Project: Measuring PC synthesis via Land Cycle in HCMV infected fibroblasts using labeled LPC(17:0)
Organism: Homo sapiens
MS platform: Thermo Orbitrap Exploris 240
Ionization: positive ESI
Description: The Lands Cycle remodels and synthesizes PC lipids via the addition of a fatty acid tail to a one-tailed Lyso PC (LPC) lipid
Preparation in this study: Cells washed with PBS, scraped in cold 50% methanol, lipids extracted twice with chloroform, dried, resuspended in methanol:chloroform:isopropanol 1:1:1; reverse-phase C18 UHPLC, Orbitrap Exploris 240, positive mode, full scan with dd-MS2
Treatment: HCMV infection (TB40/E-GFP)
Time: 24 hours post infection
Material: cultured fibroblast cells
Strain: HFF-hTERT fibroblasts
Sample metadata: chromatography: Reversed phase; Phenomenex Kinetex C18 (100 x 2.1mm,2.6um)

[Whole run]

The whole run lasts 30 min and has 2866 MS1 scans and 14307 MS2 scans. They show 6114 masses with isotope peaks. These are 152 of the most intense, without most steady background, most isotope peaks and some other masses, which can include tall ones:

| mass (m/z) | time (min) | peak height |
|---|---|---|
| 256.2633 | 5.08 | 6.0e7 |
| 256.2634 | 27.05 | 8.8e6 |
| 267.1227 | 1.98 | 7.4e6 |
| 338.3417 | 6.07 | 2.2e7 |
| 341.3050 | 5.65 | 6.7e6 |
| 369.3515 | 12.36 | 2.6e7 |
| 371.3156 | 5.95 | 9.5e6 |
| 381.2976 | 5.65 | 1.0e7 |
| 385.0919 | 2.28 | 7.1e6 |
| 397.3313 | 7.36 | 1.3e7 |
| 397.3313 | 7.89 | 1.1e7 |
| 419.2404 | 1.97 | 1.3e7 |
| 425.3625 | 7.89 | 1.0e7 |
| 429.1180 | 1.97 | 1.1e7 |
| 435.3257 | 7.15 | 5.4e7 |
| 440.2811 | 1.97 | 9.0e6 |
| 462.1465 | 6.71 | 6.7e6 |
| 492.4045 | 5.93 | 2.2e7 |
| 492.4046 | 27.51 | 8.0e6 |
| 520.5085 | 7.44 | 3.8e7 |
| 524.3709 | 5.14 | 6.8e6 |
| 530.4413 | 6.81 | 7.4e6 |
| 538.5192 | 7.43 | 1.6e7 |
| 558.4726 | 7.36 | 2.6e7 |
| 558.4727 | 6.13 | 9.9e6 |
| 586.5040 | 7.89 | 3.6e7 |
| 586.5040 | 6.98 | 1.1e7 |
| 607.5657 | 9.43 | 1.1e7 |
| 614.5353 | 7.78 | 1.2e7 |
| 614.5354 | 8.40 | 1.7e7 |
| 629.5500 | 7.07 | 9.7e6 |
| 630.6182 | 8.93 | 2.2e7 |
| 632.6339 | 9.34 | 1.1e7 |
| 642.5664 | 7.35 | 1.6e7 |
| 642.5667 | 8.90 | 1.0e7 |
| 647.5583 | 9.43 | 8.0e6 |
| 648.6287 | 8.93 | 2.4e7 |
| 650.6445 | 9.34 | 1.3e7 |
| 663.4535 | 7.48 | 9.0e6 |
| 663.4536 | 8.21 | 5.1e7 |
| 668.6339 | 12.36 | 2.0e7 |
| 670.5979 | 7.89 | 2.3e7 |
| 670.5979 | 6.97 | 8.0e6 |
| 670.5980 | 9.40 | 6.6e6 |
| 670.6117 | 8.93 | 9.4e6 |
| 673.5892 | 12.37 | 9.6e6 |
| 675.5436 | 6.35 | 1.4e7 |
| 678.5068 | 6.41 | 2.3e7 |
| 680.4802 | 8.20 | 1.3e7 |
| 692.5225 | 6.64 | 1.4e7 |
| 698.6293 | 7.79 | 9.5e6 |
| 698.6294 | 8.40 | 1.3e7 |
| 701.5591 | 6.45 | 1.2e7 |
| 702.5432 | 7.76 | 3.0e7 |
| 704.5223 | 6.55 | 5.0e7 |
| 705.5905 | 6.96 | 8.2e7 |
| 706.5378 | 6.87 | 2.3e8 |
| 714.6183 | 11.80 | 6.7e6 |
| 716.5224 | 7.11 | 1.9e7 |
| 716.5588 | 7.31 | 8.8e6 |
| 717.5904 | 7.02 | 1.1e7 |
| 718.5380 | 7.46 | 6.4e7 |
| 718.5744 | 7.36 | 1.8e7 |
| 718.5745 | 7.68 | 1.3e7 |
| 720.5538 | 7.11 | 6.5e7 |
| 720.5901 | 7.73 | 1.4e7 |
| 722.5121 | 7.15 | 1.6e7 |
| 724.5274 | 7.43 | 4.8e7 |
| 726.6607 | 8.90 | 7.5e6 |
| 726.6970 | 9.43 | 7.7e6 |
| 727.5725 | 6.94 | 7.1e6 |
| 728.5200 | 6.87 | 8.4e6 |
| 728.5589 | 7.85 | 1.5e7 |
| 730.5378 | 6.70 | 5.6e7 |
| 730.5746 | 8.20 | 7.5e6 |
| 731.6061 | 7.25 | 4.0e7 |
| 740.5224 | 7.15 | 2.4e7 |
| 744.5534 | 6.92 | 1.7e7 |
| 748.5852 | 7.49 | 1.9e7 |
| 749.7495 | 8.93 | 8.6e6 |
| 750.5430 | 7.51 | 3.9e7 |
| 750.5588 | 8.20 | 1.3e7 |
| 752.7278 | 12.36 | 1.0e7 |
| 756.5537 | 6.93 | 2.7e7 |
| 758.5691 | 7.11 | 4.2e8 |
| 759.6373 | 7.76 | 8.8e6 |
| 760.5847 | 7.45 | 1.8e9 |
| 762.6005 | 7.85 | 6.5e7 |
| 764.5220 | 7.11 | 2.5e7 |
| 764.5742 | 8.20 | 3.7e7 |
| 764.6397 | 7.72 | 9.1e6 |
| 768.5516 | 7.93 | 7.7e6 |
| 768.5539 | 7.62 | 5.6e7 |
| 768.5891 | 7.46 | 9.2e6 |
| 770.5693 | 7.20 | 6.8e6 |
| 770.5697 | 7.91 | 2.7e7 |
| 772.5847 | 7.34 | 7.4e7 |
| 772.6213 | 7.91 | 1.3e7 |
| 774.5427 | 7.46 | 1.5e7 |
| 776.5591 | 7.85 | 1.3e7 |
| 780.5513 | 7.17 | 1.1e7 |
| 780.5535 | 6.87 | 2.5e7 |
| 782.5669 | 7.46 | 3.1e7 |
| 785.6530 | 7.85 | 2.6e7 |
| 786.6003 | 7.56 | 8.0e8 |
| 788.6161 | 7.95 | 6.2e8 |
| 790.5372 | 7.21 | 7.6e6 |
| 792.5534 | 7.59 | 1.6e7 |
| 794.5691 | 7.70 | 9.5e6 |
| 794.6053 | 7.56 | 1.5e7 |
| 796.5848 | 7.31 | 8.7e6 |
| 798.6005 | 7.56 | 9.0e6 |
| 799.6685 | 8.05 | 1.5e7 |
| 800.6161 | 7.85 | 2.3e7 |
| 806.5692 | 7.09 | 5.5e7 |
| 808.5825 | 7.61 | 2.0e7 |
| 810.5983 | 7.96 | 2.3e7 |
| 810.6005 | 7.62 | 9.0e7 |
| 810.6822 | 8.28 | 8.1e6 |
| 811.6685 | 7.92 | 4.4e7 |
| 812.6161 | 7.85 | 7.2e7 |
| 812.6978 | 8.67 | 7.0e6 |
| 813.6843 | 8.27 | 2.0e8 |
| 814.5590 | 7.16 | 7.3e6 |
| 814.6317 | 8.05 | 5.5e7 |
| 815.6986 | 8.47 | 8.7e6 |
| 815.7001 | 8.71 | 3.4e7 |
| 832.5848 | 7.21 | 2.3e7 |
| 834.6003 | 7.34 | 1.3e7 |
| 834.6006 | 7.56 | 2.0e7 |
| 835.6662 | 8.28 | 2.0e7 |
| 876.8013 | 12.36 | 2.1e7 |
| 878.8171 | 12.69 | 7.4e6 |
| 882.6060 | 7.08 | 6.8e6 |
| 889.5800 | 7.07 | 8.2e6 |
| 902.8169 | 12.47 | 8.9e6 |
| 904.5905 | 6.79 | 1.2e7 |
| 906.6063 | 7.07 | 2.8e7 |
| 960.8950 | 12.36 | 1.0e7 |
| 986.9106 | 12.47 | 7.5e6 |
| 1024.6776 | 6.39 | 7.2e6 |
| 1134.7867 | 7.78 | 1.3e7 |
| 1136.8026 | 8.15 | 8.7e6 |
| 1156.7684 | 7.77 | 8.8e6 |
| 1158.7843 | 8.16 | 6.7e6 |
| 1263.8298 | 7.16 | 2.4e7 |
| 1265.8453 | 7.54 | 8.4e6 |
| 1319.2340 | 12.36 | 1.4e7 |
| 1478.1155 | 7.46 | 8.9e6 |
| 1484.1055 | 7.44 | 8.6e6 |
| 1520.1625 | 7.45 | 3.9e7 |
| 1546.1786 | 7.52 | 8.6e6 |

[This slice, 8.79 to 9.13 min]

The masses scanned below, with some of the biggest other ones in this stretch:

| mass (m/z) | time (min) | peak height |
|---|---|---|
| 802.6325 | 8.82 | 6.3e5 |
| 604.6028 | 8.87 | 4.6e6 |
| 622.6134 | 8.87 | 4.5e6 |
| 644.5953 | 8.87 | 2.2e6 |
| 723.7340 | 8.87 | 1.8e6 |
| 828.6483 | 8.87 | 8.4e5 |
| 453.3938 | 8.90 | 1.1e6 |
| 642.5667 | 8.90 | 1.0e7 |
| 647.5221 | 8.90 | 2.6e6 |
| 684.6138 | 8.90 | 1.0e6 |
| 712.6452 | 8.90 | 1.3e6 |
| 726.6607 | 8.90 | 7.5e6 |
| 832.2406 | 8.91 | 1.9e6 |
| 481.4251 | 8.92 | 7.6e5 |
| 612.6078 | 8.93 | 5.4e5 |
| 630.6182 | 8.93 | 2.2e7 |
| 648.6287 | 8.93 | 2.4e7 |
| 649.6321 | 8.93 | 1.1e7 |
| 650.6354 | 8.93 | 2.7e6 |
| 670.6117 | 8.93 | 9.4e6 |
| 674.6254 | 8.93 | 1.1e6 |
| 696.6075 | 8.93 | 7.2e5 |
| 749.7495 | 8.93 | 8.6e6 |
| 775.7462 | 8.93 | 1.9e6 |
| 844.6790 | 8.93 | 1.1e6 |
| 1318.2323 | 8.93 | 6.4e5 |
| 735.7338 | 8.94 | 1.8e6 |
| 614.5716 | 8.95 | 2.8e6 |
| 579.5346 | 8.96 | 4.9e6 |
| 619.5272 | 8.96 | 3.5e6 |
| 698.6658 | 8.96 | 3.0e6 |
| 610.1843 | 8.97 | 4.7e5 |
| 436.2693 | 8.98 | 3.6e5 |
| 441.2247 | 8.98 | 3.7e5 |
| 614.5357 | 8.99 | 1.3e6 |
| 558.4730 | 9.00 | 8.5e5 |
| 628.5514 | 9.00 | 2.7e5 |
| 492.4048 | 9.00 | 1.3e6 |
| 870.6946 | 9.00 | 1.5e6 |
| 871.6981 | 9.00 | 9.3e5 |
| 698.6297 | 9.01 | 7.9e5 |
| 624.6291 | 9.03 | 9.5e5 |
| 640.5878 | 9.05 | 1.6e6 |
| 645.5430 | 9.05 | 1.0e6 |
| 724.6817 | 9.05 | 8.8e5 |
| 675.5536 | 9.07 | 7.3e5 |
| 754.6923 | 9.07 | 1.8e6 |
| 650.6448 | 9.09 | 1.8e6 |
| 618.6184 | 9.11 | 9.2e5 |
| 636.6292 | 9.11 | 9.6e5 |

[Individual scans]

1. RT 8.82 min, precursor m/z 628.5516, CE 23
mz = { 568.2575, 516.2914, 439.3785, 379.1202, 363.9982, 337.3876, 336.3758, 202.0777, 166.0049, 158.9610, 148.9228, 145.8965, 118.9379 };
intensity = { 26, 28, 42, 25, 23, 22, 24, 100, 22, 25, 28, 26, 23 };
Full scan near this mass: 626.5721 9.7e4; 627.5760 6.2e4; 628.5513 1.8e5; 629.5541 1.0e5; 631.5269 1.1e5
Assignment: Best ion formula, uncertain: C37H74NO6+.

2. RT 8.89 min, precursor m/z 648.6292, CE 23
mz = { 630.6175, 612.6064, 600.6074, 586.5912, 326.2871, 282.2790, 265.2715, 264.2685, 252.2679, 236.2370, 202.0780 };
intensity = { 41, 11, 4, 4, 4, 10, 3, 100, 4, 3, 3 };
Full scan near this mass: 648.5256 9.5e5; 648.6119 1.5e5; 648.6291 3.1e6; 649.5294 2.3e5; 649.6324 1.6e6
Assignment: The fragments point to ceramide: Cer 18:1;O2/24:1, C42H81NO3, [M+H]+.

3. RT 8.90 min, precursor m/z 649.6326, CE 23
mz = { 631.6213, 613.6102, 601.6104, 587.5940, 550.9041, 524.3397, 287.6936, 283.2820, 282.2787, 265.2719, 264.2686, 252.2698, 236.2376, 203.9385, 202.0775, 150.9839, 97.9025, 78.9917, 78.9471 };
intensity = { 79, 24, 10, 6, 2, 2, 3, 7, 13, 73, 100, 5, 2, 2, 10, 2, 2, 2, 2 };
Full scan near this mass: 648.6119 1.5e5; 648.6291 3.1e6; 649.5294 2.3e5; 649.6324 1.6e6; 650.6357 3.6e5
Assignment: Mass differences fit H2O to 631.6213, 2 H2O to 613.6102. Composition C42H82NO3+; not identified further. The selected precursor is its M+1 isotope peak.

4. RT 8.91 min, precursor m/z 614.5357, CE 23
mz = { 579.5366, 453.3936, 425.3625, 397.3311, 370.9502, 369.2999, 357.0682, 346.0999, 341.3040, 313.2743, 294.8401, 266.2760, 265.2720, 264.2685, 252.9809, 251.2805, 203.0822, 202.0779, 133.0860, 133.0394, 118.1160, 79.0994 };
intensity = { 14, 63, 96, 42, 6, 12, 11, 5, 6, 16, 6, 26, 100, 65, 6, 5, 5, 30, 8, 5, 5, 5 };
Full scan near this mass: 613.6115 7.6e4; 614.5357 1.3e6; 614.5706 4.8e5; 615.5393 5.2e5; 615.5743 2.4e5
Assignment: Composition C36H72NO6+; not identified further.

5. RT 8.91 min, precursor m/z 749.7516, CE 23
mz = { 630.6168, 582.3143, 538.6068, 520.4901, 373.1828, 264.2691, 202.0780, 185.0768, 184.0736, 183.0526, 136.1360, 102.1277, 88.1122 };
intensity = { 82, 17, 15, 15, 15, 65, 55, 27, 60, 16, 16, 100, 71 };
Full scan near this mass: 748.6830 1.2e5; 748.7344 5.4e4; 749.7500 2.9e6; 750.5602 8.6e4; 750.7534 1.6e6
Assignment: Ranked ion formulas (unconfirmed): C48H97N2O3+, score 0.14. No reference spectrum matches.

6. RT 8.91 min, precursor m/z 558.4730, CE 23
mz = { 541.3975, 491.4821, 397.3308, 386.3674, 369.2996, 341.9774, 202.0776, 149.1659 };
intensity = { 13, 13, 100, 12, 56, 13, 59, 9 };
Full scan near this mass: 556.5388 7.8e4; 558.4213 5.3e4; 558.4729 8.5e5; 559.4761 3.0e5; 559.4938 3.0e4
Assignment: Fragments: 397.3308 C24H45O4+, 369.2996 C22H41O4+. C32H64NO6+; most likely C32H60O6 as [M+NH4]+. No structure assigned.
Possible structures for C32H60O6 [M+NH4]+ (probability):
  2,2-bis(octanoyloxymethyl)butyl decanoate, CCCCCCCCCC(=O)OCC(CC)(COC(=O)CCCCCCC)COC(=O)CCCCCCC: 8%
  none of these: 92%

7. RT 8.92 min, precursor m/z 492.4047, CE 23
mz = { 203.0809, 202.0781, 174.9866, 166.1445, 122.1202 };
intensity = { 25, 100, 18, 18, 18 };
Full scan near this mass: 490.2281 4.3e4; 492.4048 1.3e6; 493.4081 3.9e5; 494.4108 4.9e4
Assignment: Best ion formula, uncertain: C30H54NO4+. A better scan would help confirm this.

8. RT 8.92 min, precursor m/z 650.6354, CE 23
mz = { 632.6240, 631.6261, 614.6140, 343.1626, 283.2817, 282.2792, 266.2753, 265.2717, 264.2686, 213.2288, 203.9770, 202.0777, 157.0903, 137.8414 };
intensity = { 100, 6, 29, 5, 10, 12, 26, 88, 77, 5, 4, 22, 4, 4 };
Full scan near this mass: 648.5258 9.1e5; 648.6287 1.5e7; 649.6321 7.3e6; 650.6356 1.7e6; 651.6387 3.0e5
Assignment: Mass differences fit H2O to 632.6240, 2 H2O to 614.6140. Best ion formula, uncertain: C42H82NO3+. The selected precursor is its M+2 isotope peak.

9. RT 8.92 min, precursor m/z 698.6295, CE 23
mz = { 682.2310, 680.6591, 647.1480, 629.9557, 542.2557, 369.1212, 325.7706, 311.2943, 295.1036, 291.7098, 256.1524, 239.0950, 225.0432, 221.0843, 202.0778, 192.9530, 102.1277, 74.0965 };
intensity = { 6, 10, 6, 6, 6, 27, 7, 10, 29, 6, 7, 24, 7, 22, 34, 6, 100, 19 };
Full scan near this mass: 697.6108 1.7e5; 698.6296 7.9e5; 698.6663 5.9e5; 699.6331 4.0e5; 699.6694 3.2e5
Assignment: Best ion formula, uncertain: C42H84NO6+. A better scan would help confirm this. The spectrum may be mixed.

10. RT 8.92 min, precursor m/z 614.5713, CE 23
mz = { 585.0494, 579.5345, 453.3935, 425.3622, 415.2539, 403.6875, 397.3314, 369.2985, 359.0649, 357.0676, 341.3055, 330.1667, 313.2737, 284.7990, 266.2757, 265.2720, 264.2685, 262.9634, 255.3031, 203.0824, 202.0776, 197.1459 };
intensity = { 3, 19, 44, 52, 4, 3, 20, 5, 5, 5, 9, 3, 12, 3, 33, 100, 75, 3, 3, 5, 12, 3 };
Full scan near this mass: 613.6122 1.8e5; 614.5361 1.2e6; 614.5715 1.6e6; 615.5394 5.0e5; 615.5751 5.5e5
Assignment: Mass differences fit H2O + NH3 to 579.5345. Assigned ions: 579.5345 C37H71O4+, 264.2685 C18H34N+. Best ion formula, uncertain: C37H76NO5+. Much of the strong signal is not assigned to this ion.

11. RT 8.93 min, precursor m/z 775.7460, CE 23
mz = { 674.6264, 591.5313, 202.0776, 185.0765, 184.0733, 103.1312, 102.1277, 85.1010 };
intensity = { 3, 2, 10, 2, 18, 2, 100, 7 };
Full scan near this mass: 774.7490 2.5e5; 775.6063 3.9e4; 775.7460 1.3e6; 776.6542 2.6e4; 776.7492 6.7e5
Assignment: No confident formula. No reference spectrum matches.

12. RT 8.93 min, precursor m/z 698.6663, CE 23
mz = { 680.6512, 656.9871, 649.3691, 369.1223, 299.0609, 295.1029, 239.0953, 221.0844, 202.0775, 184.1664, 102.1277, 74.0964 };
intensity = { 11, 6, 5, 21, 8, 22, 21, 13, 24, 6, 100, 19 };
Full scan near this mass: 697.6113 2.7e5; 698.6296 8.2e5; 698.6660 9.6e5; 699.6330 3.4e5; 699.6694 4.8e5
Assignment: A weak lead: Cer 43:0;O4, C43H87NO5, [M+H]+. A better scan would help confirm this. The spectrum may be mixed.

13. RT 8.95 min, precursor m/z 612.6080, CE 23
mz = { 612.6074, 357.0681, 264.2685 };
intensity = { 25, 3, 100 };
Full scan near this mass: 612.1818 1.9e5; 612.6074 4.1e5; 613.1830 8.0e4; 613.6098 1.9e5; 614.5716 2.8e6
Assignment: Comes out with scan 2, and the two masses fit one molecule, C42H81NO3, as [M+H]+ there and [M+H-2H2O]+ here. That would make the ion C42H78NO+.

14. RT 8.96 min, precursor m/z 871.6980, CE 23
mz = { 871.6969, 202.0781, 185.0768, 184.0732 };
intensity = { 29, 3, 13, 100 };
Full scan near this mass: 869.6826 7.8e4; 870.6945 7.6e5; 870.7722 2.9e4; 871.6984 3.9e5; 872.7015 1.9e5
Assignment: [M+H]+ of PC 42:2, C50H96NO8P. The selected precursor is its M+1 isotope peak.

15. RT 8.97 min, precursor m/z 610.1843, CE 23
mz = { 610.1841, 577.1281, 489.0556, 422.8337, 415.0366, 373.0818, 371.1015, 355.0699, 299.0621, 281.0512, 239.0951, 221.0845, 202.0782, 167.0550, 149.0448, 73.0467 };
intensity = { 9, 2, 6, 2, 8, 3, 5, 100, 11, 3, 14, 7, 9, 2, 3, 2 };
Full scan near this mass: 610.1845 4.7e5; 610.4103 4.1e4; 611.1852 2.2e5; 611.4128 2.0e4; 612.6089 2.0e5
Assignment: Likely siloxane background ion.

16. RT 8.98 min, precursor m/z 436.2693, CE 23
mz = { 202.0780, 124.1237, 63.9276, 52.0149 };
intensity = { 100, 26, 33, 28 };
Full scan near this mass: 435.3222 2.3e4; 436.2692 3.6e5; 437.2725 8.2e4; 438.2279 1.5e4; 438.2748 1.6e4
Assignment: Best ion formula, uncertain: C24H38NO6+.
Possible structures for C24H34O6 [M+NH4]+ (probability):
  COCC(Cc1ccc(OC)c(OC)c1)C(COC)Cc1ccc(OC)c(OC)c1: 14%
  none of these: 86%

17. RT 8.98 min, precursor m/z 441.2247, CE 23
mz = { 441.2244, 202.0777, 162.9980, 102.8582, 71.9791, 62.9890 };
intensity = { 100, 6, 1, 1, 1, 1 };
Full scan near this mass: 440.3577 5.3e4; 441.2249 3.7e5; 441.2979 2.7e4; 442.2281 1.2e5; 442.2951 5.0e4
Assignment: Best ion formula, uncertain: C24H34NaO6+. Another ion of the same compound would help confirm this.

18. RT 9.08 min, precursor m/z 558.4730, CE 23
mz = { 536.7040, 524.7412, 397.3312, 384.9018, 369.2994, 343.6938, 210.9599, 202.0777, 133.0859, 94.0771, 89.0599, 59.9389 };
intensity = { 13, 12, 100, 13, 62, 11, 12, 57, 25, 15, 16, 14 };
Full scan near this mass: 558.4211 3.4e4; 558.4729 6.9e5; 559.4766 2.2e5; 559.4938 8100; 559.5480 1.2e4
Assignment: Fragments: 397.3312 C24H45O4+, 369.2994 C22H41O4+. C32H64NO6+; most likely C32H60O6 as [M+NH4]+. No structure assigned.
Possible structures for C32H60O6 [M+NH4]+ (probability):
  2,2-bis(octanoyloxymethyl)butyl decanoate, CCCCCCCCCC(=O)OCC(CC)(COC(=O)CCCCCCC)COC(=O)CCCCCCC: 8%
  none of these: 92%

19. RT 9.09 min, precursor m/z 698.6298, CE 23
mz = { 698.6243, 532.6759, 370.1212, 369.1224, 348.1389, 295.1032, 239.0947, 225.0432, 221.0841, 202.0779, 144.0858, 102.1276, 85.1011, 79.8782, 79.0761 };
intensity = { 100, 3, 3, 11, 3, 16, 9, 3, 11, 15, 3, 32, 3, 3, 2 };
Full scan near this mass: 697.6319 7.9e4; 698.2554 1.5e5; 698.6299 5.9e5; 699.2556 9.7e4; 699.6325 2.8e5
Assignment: No confident formula. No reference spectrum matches.

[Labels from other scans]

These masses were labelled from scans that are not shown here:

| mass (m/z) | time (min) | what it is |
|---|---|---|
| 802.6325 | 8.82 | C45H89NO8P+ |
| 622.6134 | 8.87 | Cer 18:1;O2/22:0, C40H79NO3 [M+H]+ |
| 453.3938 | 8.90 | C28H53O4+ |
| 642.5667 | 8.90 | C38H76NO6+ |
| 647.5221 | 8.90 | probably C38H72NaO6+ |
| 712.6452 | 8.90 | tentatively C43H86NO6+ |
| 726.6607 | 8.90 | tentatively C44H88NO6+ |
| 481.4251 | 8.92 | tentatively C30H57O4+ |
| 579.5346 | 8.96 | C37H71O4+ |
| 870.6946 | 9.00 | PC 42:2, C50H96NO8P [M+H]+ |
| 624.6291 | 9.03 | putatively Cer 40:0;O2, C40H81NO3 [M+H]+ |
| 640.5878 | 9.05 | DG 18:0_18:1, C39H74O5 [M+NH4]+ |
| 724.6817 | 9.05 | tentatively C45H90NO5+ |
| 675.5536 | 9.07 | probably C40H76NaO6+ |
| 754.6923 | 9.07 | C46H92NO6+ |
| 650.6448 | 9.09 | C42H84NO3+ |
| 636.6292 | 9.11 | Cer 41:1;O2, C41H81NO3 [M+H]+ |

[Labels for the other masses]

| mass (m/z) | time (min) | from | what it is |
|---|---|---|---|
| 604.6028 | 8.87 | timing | probably [M+H-H2O]+ of the molecule that gives 622.6134 (Cer 18:1;O2/22:0) |
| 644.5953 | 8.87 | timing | probably [M+Na]+ of the molecule that gives 622.6134 (Cer 18:1;O2/22:0) |
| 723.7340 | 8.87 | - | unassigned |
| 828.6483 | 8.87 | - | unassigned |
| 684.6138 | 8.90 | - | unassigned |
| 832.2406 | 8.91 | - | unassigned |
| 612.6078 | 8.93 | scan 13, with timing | probably [M+H-2H2O]+ of the molecule that gives 648.6287 (Cer 18:1;O2/24:1) |
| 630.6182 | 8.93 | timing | probably [M+H-H2O]+ of the molecule that gives 648.6287 (Cer 18:1;O2/24:1) |
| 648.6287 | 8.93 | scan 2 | Cer 18:1;O2/24:1, C42H81NO3 [M+H]+ |
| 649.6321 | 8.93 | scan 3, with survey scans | probably an isotope peak of 648.6287 |
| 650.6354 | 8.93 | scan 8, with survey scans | probably an isotope peak of 648.6287 |
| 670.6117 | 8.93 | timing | probably [M+Na]+ of the molecule that gives 648.6287 (Cer 18:1;O2/24:1) |
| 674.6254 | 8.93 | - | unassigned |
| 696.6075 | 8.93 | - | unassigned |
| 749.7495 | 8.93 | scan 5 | unassigned |
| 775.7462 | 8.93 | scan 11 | unassigned |
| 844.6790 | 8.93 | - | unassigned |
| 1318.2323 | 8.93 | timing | probably [2M+Na]+ of the molecule that gives 648.6287 (Cer 18:1;O2/24:1) |
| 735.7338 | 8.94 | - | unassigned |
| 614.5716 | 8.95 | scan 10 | tentatively C37H76NO5+ (the spectrum may be mixed) |
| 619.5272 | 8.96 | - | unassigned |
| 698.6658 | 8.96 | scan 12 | tentatively Cer 43:0;O4, C43H87NO5 [M+H]+ (the spectrum may be mixed) |
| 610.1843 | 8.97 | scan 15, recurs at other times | probably a siloxane background ion (perhaps background, or a peak's tail) |
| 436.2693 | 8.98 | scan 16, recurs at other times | tentatively C24H38NO6+ (perhaps background, or a peak's tail) |
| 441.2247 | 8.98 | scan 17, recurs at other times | tentatively C24H34NaO6+ (perhaps background, or a peak's tail) |
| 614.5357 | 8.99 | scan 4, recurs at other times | C36H72NO6+ (perhaps background, or a peak's tail) |
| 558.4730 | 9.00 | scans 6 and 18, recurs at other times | probably C32H60O6 [M+NH4]+ (perhaps background, or a peak's tail) |
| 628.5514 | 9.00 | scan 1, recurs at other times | tentatively C37H74NO6+ (perhaps background, or a peak's tail) |
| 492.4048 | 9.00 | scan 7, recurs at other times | tentatively C30H54NO4+ (perhaps background, or a peak's tail) |
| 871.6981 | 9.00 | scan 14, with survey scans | probably an isotope peak of 870.6946 |
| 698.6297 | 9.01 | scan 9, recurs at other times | tentatively C42H84NO6+ (the spectrum may be mixed) (perhaps background, or a peak's tail) |
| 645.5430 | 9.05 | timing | probably [M+Na]+ of the molecule that gives 640.5878 (DG 18:0_18:1) |
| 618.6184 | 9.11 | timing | probably [M+H-H2O]+ of the molecule that gives 636.6292 (Cer 41:1;O2) |

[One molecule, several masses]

- At 8.87 min, 3 masses probably come from one molecule, Cer 18:1;O2/22:0 (C40H79NO3): 622.6134 [M+H]+, 644.5953 [M+Na]+ and 604.6028 [M+H-H2O]+.
- At 8.93 min, 5 masses probably come from one molecule, Cer 18:1;O2/24:1 (C42H81NO3): 648.6287 [M+H]+, 670.6117 [M+Na]+, 630.6182 [M+H-H2O]+, 612.6078 [M+H-2H2O]+ and 1318.2323 [2M+Na]+.
- At 9.05 min, 2 masses probably come from one molecule, DG 18:0_18:1 (C39H74O5): 640.5878 [M+NH4]+ and 645.5430 [M+Na]+.
- At 9.11 min, 2 masses probably come from one molecule, Cer 41:1;O2 (C41H81NO3): 636.6292 [M+H]+ and 618.6184 [M+H-H2O]+.